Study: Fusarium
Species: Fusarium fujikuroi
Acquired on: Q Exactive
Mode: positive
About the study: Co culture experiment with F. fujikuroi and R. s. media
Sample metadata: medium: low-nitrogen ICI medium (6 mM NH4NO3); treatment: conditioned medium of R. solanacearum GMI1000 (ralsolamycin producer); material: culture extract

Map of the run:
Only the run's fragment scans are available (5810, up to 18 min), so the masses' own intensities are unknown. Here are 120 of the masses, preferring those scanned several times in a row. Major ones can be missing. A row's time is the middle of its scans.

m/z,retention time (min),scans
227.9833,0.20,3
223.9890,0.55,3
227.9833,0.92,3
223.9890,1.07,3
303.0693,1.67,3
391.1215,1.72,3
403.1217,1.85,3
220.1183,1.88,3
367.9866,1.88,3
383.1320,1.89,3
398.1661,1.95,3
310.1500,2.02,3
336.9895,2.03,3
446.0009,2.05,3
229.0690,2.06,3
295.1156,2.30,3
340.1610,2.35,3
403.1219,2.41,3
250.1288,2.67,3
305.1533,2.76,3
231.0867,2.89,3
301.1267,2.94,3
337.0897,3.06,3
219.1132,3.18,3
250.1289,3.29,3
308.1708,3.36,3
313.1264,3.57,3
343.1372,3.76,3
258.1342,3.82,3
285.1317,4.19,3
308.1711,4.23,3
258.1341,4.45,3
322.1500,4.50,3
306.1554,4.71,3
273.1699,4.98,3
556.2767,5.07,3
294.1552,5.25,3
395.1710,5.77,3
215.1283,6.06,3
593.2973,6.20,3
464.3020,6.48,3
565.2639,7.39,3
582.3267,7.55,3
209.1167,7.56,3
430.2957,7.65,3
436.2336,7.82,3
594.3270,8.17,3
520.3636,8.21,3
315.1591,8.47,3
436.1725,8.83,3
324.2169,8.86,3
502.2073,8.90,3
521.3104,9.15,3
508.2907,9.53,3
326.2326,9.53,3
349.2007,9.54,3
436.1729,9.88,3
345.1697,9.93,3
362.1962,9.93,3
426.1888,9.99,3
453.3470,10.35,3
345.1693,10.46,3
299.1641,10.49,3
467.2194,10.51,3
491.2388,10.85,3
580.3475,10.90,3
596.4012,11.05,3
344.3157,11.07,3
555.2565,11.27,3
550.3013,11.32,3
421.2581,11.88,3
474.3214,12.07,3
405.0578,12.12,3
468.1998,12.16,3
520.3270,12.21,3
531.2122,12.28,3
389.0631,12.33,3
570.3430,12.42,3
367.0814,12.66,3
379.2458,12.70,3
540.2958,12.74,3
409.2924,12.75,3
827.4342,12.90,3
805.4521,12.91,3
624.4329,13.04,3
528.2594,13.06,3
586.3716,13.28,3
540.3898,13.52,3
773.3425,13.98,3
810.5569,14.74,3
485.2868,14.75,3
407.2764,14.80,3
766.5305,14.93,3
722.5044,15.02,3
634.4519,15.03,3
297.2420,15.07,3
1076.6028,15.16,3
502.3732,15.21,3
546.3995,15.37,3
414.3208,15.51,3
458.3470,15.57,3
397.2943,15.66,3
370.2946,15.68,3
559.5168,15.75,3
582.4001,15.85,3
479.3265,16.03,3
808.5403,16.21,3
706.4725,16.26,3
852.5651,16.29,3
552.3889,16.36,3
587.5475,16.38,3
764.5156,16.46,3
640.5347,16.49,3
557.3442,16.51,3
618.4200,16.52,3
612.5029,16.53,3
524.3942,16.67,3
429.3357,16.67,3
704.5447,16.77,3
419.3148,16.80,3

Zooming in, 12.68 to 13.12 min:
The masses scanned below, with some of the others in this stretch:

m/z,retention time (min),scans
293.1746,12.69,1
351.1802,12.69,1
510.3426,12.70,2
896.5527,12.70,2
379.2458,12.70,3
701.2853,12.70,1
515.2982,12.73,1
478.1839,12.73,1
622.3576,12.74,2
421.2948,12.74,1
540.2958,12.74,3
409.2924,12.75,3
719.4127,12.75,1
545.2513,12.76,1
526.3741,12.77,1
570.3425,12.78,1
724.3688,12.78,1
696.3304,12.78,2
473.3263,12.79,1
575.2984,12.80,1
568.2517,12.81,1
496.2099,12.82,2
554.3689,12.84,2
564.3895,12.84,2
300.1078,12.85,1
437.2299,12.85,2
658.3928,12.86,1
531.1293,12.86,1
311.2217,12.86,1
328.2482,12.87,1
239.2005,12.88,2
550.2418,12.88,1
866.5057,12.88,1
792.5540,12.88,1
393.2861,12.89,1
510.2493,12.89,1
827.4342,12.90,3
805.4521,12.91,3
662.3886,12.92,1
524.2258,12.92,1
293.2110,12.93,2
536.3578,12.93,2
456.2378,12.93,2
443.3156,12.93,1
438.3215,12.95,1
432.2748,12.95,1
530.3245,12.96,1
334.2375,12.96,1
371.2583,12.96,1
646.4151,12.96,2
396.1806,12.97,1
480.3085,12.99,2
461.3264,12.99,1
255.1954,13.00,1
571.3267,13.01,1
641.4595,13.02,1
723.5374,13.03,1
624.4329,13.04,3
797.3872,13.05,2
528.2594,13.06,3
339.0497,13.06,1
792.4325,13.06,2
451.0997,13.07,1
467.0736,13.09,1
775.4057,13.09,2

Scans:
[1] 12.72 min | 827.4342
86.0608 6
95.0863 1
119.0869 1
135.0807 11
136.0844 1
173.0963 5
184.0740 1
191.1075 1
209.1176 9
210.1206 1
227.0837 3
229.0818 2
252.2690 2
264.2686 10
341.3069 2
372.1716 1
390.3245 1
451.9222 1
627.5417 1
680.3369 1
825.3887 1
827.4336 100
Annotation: Small ions: 95.0863 C7H11+, 86.0608 C4H8NO+.

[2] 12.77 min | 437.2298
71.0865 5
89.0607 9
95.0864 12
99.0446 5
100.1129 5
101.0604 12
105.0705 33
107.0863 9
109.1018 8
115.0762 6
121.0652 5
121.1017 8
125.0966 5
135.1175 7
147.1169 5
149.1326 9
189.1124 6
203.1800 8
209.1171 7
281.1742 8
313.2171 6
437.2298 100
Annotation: Small ions: 149.1326 C11H17+, 105.0705 C8H9+, 101.0604 C5H9O2+, 95.0864 C7H11+, 89.0607 C4H9O2+.

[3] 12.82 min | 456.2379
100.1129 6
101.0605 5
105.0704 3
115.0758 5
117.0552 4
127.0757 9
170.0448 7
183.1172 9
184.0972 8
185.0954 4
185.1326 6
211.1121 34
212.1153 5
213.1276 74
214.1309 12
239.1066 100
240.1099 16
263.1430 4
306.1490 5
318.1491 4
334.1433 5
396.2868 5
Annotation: Ion formula probably C26H34NO6+.

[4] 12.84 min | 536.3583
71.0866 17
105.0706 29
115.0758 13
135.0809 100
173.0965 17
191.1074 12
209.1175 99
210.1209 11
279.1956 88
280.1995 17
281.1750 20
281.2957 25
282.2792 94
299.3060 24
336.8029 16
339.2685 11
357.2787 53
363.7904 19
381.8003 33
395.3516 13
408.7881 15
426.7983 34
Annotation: Ion formula C30H50NO7+; adduct and structure open. Likely class: Benzene and substituted derivatives.

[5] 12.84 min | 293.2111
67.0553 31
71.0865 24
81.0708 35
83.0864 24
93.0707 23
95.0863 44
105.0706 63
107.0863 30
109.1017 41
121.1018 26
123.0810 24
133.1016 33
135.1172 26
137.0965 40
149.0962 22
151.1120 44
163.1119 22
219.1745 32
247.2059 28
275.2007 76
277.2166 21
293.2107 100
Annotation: Ion formula C18H29O3+; adduct and structure open.

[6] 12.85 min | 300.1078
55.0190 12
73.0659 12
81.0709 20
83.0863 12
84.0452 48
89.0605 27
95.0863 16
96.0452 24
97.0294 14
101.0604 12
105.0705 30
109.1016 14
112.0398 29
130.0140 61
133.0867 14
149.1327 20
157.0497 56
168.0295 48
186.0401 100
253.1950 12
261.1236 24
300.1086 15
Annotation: Mass differences fit C8H13NO5 to 97.0294. Ion formula probably C13H18NO7+.

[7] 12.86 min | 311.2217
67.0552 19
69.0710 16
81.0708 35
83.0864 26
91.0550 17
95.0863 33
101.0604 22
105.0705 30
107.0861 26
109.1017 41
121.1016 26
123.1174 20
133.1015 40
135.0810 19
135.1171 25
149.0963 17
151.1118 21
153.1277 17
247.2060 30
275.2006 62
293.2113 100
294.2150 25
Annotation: Ion formula C18H31O4+; adduct and structure open.

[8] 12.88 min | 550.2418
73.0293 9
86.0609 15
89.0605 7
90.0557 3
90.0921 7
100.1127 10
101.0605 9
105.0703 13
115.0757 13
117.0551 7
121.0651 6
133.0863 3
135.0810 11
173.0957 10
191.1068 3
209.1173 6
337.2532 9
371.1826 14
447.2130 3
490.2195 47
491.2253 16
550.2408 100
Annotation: Small ions: 115.0757 C6H11O2+, 105.0703 C8H9+, 100.1127 C6H14N+, 86.0609 C4H8NO+, 73.0293 C3H5O2+.

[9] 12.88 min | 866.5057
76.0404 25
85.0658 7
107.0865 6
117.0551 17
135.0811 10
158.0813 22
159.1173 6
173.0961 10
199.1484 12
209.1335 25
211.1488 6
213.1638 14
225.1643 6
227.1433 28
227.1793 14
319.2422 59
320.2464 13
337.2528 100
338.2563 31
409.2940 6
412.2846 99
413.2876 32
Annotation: Small ions: 159.1173 C12H15+, 117.0551 C5H9O3+, 107.0865 C8H11+, 85.0658 C5H9O+, 76.0404 C2H6NO2+.

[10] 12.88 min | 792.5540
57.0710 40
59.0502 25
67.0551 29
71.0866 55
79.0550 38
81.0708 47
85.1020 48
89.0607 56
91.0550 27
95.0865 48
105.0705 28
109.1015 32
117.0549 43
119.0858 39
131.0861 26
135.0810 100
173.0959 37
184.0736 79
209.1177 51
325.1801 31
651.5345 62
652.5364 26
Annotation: Ion formula C45H79NO8P+; adduct and structure open. Likely class: Glycerophospholipids.

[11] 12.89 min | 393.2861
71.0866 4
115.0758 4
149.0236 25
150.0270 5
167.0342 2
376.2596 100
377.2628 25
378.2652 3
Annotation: Ion formula probably C21H37N4O3+.
Ranked candidates for C21H33N3O3 [M+NH4]+: CC(C)(C)C(=O)Nc1cc(NC(=O)C(C)(C)C)cc(NC(=O)C(C)(C)C)c1: 25%; something else: 75%

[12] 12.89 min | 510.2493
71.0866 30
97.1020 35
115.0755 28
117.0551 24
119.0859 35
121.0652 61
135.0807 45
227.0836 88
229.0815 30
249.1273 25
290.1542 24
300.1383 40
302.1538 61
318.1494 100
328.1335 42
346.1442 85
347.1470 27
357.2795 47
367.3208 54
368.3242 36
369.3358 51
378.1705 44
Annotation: Small ions: 119.0859 C9H11+, 117.0551 C5H9O3+, 97.1020 C7H13+, 71.0866 C5H11+.

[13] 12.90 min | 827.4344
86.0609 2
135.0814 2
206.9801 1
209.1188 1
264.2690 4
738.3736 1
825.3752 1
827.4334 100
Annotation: Small ions: 86.0609 C4H8NO+.

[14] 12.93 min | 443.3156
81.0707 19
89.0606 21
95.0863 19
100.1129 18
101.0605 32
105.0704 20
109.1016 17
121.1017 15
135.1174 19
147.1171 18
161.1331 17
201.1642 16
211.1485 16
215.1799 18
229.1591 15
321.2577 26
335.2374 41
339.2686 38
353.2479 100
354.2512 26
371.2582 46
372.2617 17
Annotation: Ion formula C28H43O4+; adduct and structure open. Likely class: Steroids and steroid derivatives.

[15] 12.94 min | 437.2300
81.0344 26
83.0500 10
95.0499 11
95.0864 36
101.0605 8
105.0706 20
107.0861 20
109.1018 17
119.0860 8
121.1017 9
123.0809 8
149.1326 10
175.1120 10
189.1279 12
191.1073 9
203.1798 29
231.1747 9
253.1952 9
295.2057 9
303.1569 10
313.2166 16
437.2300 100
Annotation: Ion formula probably C25H34NaO5+.

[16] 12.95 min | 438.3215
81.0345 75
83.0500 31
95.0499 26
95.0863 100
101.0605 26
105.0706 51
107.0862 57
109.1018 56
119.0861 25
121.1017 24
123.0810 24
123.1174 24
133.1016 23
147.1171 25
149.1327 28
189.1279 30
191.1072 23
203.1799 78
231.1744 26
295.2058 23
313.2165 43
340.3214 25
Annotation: Ion formula probably C25H44NO5+.

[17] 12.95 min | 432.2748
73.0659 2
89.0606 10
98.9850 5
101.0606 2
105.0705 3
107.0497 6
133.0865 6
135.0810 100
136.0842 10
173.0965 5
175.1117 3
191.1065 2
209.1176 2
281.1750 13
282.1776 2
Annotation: Likely formula C25H34O5 ([M+NH4]+, ion C25H38NO5+). Likely class: Benzene and substituted derivatives.

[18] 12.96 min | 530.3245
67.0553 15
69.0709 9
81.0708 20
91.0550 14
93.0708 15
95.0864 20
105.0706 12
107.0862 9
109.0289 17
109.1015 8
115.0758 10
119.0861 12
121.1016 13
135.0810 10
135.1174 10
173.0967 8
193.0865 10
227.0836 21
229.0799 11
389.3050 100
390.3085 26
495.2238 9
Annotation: Fragments are those of a lysophosphatidylethanolamine. Mass fits LPE 22:4, C27H48NO7P, as [M+H]+. The chain is known only by its carbons and double bonds.

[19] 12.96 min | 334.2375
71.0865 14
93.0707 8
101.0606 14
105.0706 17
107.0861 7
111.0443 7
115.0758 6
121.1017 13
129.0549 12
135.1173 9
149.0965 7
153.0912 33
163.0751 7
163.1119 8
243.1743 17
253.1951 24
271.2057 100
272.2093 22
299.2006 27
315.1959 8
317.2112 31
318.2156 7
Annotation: Ion formula C20H32NO3+; adduct and structure open.

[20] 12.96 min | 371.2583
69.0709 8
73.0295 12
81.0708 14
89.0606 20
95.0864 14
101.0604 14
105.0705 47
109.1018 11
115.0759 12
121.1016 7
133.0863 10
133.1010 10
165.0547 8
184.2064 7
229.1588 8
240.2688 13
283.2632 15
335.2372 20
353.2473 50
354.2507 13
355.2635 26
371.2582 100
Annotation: Ion formula C24H35O3+; adduct and structure open. Likely class: Steroids and steroid derivatives. May be an in-source fragment.

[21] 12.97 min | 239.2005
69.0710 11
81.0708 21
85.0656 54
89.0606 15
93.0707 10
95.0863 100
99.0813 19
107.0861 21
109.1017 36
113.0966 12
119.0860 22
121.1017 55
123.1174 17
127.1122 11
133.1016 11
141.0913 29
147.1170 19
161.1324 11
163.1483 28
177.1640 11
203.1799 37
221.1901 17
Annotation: Likely formula C15H26O2 ([M+H]+, ion C15H27O2+). Likely class: Prenol lipids.

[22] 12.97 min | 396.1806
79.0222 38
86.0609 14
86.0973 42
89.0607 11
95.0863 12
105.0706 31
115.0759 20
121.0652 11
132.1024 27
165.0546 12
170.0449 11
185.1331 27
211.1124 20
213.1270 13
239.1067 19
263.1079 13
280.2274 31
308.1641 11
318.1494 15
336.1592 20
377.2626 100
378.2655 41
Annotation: Ion formula probably C23H26NO5+.

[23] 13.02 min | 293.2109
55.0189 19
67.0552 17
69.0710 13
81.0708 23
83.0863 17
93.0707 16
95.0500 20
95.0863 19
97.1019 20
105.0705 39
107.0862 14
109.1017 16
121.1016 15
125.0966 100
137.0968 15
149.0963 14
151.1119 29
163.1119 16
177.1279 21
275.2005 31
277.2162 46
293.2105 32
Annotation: Ion formula C18H29O3+; adduct and structure open.

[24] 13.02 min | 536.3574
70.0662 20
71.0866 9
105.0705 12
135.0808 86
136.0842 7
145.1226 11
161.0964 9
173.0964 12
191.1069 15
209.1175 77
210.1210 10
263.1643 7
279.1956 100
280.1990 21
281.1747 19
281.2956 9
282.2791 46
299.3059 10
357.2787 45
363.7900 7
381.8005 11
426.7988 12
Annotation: Ion formula C30H50NO7+; adduct and structure open. Likely class: Benzene and substituted derivatives.

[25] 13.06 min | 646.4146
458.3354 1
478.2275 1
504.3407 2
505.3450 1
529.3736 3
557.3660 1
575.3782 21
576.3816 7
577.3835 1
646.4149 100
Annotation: [M+Na]+ of C32H57N5O7; a weak lead is Chrysogeamide B, CCCCCCC(C)C1CC(=O)NCC(=O)NC(C(C)C)C(=O)NC(CC(C)C)C(=O)NC(C)C(=O)NC(C(C)C)C(=O)O1 or something close to it. Likely class: Peptidomimetics. This ion alone may not settle the call.

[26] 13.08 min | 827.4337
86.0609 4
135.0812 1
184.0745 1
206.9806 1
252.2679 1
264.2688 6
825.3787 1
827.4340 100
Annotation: Small ions: 86.0609 C4H8NO+.

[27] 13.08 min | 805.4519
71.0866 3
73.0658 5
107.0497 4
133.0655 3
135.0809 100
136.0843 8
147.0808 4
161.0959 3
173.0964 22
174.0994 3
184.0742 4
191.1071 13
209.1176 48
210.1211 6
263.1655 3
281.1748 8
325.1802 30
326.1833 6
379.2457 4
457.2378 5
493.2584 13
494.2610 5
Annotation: Small ions: 73.0658 C4H9O+.

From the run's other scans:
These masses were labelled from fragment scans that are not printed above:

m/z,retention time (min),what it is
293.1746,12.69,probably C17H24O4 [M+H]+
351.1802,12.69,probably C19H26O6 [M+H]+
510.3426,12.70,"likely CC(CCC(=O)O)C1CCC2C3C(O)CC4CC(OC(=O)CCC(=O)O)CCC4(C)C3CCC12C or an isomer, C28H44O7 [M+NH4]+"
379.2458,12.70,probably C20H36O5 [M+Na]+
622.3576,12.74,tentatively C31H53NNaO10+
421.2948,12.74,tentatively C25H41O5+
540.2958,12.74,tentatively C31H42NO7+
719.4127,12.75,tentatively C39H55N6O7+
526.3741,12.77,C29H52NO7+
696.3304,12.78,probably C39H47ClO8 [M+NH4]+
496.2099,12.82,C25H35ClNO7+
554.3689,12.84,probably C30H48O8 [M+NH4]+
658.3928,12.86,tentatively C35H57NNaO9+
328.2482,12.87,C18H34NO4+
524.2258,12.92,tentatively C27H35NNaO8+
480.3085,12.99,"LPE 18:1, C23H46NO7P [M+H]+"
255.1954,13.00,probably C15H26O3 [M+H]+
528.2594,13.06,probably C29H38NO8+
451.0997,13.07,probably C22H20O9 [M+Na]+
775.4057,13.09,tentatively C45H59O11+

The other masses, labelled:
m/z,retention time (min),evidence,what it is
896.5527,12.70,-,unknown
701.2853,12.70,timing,probably [M+Na]+ of the molecule that gives 696.3304 (C39H47ClO8)
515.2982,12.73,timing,probably [M+Na]+ of the molecule that gives 510.3426 (C28H44O7)
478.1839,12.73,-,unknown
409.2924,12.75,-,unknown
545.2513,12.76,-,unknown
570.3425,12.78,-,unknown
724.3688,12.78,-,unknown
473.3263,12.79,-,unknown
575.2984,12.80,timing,probably [M+K]+ of the molecule that gives 554.3689 (C30H48O8)
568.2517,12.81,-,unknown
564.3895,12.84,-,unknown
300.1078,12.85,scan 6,tentatively C13H18NO7+
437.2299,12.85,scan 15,tentatively C25H34NaO5+
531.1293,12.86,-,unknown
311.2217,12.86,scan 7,C18H31O4+
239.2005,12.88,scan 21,probably C15H26O2 [M+H]+
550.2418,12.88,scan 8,unknown
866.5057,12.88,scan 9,unknown
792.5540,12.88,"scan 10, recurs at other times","C45H79NO8P+ (perhaps background, or a peak's tail)"
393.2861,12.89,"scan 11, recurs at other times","tentatively C21H37N4O3+ (perhaps background, or a peak's tail)"
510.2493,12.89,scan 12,unknown
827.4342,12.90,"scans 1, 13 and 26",unknown
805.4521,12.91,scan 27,unknown
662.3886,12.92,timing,probably [M+K]+ of the molecule that gives 646.4151 (tentatively Chrysogeamide B or an isomer)
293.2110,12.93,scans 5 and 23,C18H29O3+
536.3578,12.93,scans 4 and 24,C30H50NO7+
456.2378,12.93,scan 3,tentatively C26H34NO6+
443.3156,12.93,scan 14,C28H43O4+
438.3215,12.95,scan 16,tentatively C25H44NO5+
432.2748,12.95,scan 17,probably C25H34O5 [M+NH4]+
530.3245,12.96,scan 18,"LPE 22:4, C27H48NO7P [M+H]+"
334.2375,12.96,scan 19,C20H32NO3+
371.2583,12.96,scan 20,C24H35O3+
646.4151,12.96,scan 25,"tentatively Chrysogeamide B or an isomer, C32H57N5O7 [M+Na]+"
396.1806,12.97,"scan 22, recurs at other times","tentatively C23H26NO5+ (perhaps background, or a peak's tail)"
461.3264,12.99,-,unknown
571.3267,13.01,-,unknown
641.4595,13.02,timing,probably [M+NH4]+ of the molecule that gives 646.4151 (tentatively Chrysogeamide B or an isomer)
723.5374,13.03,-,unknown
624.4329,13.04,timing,probably [M+H]+ of the molecule that gives 646.4151 (tentatively Chrysogeamide B or an isomer)
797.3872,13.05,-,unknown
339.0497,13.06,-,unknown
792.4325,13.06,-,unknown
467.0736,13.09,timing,probably [M+K]+ of the molecule that gives 451.0997 (C22H20O9)

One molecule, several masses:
- At 12.70 min, 2 masses probably come from one molecule, likely CC(CCC(=O)O)C1CCC2C3C(O)CC4CC(OC(=O)CCC(=O)O)CCC4(C)C3CCC12C or an isomer (C28H44O7): 510.3426 [M+NH4]+ and 515.2982 [M+Na]+.
- At 12.78 min, 2 masses probably come from one molecule, C39H47ClO8: 696.3304 [M+NH4]+ and 701.2853 [M+Na]+.
- At 12.84 min, 2 masses probably come from one molecule, C30H48O8: 554.3689 [M+NH4]+ and 575.2984 [M+K]+.
- At 12.96 min, 4 masses probably come from one molecule, tentatively Chrysogeamide B or an isomer (C32H57N5O7): 646.4151 [M+Na]+, 624.4329 [M+H]+, 641.4595 [M+NH4]+ and 662.3886 [M+K]+.
- At 13.07 min, 2 masses probably come from one molecule, C22H20O9: 451.0997 [M+Na]+ and 467.0736 [M+K]+.